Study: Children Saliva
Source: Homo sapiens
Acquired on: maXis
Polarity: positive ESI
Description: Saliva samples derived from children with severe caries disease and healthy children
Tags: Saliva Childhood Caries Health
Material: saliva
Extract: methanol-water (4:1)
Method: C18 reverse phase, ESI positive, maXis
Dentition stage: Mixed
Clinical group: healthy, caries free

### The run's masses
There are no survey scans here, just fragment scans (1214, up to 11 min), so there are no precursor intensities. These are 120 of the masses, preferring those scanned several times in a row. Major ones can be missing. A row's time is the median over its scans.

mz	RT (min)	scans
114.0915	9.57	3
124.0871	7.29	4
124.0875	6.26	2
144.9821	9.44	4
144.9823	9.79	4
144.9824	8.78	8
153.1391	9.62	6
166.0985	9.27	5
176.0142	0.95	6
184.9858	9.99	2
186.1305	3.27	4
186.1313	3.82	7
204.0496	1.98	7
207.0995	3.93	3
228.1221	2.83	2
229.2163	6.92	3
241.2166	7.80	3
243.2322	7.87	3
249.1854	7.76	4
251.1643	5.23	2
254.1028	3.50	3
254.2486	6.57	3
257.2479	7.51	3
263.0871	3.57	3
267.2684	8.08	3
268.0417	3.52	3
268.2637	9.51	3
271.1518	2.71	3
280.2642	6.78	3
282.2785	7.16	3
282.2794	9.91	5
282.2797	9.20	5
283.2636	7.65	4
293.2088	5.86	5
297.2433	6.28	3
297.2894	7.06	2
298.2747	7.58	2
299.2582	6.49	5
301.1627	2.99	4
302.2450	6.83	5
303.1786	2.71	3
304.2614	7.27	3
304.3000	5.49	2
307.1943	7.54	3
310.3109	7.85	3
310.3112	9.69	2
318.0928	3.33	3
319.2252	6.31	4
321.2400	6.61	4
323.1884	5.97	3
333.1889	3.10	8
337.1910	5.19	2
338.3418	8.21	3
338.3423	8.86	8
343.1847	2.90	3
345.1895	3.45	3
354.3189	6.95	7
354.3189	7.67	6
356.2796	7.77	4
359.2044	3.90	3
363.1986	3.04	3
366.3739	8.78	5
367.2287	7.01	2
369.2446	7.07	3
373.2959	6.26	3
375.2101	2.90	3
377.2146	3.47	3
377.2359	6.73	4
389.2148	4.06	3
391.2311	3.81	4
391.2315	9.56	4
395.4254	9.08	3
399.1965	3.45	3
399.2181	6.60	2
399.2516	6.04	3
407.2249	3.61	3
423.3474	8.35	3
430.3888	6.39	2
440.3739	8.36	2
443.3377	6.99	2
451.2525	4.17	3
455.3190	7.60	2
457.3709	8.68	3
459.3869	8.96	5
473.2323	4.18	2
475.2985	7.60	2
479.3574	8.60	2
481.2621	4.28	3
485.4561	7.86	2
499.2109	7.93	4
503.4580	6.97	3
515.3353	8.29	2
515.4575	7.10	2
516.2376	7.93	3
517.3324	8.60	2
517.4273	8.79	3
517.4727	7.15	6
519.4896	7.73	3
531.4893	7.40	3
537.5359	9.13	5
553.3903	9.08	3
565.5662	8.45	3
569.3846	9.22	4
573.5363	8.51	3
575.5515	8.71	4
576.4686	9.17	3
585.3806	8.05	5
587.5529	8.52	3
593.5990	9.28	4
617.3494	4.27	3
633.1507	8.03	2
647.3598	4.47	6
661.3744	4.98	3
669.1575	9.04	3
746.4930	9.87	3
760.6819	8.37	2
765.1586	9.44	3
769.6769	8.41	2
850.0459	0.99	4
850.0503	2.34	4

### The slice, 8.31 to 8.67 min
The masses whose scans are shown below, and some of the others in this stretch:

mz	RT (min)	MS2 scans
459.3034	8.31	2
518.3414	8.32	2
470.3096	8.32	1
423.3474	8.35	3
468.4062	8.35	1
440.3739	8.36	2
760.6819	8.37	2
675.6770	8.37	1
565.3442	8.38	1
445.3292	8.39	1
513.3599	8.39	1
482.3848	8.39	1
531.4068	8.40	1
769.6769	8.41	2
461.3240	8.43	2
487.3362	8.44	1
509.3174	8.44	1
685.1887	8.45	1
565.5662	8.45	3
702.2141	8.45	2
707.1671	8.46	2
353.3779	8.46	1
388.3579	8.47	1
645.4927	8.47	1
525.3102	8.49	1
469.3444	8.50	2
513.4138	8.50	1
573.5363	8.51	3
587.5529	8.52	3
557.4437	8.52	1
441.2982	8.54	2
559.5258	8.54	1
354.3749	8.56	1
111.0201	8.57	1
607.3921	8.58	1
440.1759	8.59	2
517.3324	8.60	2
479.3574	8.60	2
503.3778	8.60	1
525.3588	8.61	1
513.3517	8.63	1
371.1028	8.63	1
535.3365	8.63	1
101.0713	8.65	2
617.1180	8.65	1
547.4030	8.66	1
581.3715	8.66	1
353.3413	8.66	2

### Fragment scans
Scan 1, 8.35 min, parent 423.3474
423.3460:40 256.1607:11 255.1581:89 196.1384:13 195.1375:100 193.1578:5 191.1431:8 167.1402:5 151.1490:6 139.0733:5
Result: Ion formula C26H47O4+; adduct and structure open. Another ion of the same compound would help confirm this. Estimated probability 0.96.
Fragment ions: 151.1490: C11H19+; 191.1431: C13H19O+; 193.1578: C13H21O+; 195.1375: C12H19O2+; 255.1581: C14H23O4+ (C12H24 lost); 423.3460: precursor

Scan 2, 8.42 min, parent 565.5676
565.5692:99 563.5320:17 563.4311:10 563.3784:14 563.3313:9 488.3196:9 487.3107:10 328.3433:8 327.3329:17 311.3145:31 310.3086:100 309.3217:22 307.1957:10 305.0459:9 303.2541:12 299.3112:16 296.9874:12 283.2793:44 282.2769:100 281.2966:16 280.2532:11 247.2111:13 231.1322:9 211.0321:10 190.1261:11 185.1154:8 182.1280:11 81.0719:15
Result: Best ion formula, uncertain: C36H73N2O2+.

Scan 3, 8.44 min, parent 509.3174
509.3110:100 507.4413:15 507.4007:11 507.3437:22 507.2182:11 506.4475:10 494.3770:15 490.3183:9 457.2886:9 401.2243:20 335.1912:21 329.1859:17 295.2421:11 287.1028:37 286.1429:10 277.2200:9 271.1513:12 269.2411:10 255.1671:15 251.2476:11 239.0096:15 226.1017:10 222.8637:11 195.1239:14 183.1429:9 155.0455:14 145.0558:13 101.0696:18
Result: Best ion formula, uncertain: C30H47NaO3P+. Another ion of the same compound would help confirm this.

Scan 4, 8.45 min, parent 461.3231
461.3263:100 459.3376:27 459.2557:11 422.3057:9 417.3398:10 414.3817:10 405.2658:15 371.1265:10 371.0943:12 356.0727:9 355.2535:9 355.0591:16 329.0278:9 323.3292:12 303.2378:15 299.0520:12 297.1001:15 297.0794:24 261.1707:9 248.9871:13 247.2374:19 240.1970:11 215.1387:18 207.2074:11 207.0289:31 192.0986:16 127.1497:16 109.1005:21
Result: Low-mass fragments fit 109.1005 C8H13+.

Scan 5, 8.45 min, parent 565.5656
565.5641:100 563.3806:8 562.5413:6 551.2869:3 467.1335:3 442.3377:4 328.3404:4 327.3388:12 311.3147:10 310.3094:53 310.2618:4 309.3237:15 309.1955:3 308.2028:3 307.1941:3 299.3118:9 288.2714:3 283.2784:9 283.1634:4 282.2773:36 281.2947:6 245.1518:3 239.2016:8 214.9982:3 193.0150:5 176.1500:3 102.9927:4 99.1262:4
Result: Tentatively N-[2-(hexadecanoylamino)ethyl]octadecanamide, CCCCCCCCCCCCCCCCCC(=O)NCCNC(=O)CCCCCCCCCCCCCCC or a related isomer (C36H72N2O2, [M+H]+). Estimated probability 0.68.
Fragment ions: 239.2016: C15H27O2+; 281.2947: C18H37N2+; 282.2773: C18H36NO+; 310.3094: C20H40NO+; 327.3388: C20H43N2O+; 565.5641: precursor

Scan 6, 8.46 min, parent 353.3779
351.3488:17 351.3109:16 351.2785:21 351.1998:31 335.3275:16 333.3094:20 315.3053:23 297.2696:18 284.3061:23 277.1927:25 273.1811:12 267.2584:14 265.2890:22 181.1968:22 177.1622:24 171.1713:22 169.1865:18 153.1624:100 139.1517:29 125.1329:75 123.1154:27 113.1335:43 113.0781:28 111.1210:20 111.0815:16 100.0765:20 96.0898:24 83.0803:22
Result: Best ion formula, uncertain: C24H49O+.

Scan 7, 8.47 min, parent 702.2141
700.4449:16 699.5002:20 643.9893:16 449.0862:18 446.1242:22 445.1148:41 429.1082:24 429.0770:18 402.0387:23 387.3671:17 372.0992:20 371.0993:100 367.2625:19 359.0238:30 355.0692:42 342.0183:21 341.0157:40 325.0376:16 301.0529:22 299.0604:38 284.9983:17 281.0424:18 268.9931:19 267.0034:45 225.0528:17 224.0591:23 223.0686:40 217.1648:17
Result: Likely siloxane background ion. This scan alone may not settle the call. Estimated probability 0.93.

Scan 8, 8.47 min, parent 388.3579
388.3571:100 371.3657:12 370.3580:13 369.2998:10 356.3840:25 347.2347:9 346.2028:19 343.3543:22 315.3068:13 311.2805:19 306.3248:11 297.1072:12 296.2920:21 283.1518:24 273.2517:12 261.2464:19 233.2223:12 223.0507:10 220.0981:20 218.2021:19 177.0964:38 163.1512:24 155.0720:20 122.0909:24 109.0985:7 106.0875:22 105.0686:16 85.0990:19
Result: Best ion formula, uncertain: C26H46NO+. This scan alone may not settle the call. Some main peaks are unassigned, so the spectrum may be mixed.

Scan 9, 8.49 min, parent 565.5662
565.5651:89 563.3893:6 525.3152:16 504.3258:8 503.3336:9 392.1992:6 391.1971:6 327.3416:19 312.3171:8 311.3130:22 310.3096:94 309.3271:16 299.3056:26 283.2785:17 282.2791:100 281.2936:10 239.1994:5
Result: Tentatively N-[2-(hexadecanoylamino)ethyl]octadecanamide, CCCCCCCCCCCCCCCCCC(=O)NCCNC(=O)CCCCCCCCCCCCCCC or a related isomer (C36H72N2O2, [M+H]+). This scan alone may not settle the call. Estimated probability 0.69.
Fragment ions: 239.1994: C15H27O2+; 281.2936: C18H37N2+; 282.2791: C18H36NO+; 299.3056: C18H39N2O+; 309.3271: C20H41N2+; 310.3096: C20H40NO+; 565.5651: precursor

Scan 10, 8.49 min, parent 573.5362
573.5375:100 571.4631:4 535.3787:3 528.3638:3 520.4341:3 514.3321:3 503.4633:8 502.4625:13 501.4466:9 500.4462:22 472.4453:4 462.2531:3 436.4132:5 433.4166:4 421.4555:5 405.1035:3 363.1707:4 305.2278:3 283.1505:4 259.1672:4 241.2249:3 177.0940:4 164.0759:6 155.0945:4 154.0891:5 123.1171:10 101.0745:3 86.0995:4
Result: Low-mass fragments fit 123.1171 C9H15+. Tentative formulas, best first: C37H69N2O2+ 0.16.

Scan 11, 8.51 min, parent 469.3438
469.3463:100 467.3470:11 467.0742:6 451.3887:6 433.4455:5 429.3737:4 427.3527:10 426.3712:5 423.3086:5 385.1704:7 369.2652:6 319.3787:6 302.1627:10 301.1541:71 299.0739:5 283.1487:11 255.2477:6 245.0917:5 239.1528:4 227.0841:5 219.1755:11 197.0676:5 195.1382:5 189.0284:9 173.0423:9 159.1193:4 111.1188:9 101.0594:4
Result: Best ion formula, uncertain: C27H50O4P+. Estimated probability 0.57.
Fragment ions: 219.1755: C15H23O+; 301.1541: C15H26O4P+ (C12H24 lost); 469.3463: precursor
Possible structures for C27H49O4P [M+H]+ (probability): CCCCCCCCCCCCOP(=O)(O)Cc1cc(C(C)(C)C)c(O)c(C(C)(C)C)c1: 0.19; 2,6-ditert-butyl-4-(dihexoxyphosphorylmethyl)phenol, CCCCCCOP(=O)(Cc1cc(C(C)(C)C)c(O)c(C(C)(C)C)c1)OCCCCCC: 0.10; 2-butyloctyl 2-ethylhexyl (4-methylphenyl) phosphate, CCCCCCC(CCCC)COP(=O)(OCC(CC)CCCC)Oc1ccc(C)cc1: 0.03; something else: 0.68

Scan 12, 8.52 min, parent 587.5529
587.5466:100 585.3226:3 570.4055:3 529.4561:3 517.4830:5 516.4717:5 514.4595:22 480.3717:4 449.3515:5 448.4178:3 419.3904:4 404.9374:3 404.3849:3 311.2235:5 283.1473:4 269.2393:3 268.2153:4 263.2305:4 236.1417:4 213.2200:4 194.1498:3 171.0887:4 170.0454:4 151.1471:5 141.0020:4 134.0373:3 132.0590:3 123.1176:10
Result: Tentative formulas, best first: C38H71N2O2+ 0.61. If right, neutral C38H70N2O2, [M+H]+. If C38H71N2O2+: assigned ions: 514.4595 C34H60NO2+, 448.4178 C29H54NO2+, 419.3904 C28H51O2+, 213.2200 C14H29O+, 151.1471 C11H19+, 123.1176 C9H15+.

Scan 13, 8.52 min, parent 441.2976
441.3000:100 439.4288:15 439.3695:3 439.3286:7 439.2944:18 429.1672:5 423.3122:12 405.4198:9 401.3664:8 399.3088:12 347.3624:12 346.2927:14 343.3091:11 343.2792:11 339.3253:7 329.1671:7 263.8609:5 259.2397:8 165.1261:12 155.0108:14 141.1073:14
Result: Ion formula C26H42NaO4+; adduct and structure open. Another ion of the same compound would help confirm this.

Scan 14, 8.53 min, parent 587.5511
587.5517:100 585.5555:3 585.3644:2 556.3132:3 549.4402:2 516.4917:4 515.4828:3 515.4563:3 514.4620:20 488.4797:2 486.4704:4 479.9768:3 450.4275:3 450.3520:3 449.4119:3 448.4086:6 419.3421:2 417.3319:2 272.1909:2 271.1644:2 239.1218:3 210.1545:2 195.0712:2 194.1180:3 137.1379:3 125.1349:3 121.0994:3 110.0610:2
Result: Ion formula C36H72N2NaO2+; adduct and structure open. Another ion of the same compound would help confirm this.

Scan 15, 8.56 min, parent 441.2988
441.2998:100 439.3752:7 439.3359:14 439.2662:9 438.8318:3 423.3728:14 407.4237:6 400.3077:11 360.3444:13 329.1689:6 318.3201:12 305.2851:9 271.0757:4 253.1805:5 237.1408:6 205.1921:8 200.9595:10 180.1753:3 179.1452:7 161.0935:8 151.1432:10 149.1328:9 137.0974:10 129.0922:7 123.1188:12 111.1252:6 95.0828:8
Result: Best ion formula, uncertain: C26H42NaO4+. Another ion of the same compound would help confirm this.

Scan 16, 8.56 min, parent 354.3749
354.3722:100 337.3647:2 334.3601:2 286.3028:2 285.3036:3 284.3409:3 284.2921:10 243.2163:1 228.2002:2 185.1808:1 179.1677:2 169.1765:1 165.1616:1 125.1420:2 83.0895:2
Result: Best ion formula, uncertain: C23H48NO+.

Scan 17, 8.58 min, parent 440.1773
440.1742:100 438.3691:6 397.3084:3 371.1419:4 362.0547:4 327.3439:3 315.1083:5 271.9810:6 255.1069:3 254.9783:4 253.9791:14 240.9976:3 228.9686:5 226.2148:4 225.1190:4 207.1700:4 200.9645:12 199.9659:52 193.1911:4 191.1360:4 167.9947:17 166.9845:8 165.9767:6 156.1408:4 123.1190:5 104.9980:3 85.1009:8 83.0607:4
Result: Best ion formula, uncertain: C22H34NO2S3+. This scan alone may not settle the call.

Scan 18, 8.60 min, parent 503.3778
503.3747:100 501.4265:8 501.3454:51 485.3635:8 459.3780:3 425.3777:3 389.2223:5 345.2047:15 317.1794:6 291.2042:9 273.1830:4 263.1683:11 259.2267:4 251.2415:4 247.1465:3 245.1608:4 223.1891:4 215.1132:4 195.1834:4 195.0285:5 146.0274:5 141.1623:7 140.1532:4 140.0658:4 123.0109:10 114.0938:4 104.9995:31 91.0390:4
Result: Best ion formula, uncertain: C28H55O5S+. This scan alone may not settle the call.

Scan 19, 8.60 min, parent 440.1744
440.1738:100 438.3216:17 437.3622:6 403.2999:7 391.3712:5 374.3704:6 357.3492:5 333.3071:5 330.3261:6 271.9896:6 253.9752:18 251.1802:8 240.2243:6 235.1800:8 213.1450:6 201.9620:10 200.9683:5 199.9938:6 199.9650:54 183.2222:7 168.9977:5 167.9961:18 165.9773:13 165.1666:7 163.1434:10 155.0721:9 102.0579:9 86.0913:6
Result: Best ion formula, uncertain: C22H34NO2S3+. This scan alone may not settle the call.

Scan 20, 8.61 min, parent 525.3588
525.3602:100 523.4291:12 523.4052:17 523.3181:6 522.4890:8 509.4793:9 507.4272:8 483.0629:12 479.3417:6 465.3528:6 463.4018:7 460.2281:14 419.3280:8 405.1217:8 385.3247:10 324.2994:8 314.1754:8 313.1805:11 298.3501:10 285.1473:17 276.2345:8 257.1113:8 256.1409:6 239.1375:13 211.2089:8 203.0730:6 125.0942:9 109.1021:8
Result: Best ion formula, uncertain: C28H54NaO5S+. Another ion of the same compound would help confirm this.

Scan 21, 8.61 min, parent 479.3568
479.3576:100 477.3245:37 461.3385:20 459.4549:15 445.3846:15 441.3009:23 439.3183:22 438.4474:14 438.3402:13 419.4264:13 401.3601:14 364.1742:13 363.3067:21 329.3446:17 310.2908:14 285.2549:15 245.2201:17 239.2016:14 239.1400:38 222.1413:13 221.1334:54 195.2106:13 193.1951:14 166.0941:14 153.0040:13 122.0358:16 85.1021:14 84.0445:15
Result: Low-mass fragments fit 85.1021 C6H13+, 84.0445 C4H6NO+. Often a marker: 84.0445 (glutamate or glutamine fragment); isomers are possible.

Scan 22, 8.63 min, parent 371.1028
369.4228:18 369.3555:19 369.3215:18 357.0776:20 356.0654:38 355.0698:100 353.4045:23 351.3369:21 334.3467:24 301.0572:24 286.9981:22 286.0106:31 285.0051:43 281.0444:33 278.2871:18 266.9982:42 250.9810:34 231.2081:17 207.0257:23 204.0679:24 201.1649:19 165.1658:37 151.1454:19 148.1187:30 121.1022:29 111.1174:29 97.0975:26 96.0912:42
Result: Low-mass fragments fit 121.1022 C9H13+, 111.1174 C8H15+.

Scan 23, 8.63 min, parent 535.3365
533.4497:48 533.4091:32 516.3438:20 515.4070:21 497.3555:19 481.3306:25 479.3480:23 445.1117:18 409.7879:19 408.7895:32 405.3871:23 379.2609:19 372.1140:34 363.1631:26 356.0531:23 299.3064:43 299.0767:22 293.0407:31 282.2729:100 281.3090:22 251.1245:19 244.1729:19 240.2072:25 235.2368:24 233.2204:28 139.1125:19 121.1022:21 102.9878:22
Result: Low-mass fragments fit 139.1125 C9H15O+, 121.1022 C9H13+.

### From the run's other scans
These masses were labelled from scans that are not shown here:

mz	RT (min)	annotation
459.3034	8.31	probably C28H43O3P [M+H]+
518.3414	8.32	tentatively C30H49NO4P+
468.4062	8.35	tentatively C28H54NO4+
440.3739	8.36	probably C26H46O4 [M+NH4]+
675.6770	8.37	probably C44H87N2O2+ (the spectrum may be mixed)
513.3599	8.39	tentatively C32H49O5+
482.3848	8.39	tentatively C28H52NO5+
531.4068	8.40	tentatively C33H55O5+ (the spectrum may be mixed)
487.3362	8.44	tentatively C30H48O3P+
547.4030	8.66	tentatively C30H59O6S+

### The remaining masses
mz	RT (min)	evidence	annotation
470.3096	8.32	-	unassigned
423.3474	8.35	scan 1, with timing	probably [M+H]+ of the molecule that gives 440.3739 (C26H46O4)
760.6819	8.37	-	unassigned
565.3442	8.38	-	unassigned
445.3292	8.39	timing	probably [M+Na]+ of the molecule that gives 440.3739 (C26H46O4)
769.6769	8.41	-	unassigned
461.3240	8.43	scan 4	unassigned
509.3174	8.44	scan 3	tentatively C30H47NaO3P+
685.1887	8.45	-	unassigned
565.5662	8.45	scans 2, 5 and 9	tentatively N-[2-(hexadecanoylamino)ethyl]octadecanamide or an isomer, C36H72N2O2 [M+H]+, usually a lab contaminant
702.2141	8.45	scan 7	probably a siloxane background ion
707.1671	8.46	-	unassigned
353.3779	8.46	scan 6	tentatively C24H49O+
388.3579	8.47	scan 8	tentatively C26H46NO+ (the spectrum may be mixed)
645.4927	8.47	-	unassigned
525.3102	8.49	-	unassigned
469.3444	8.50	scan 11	tentatively C27H50O4P+
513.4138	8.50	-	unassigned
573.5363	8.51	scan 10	unassigned
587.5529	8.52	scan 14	probably C36H72N2NaO2+
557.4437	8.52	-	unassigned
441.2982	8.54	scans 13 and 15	probably C26H42NaO4+
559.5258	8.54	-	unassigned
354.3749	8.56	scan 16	tentatively C23H48NO+
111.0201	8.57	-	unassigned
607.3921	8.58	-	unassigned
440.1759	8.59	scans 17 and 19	tentatively C22H34NO2S3+
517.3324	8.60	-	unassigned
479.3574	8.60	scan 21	unassigned
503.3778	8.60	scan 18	tentatively C28H55O5S+
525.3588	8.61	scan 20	tentatively C28H54NaO5S+
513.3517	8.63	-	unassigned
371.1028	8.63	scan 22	unassigned
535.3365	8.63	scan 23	unassigned
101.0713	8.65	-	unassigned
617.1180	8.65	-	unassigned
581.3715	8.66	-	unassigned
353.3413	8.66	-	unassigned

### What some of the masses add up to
- At 8.36 min, 3 masses probably come from one molecule, C26H46O4: 440.3739 [M+NH4]+, 423.3474 [M+H]+ and 445.3292 [M+Na]+.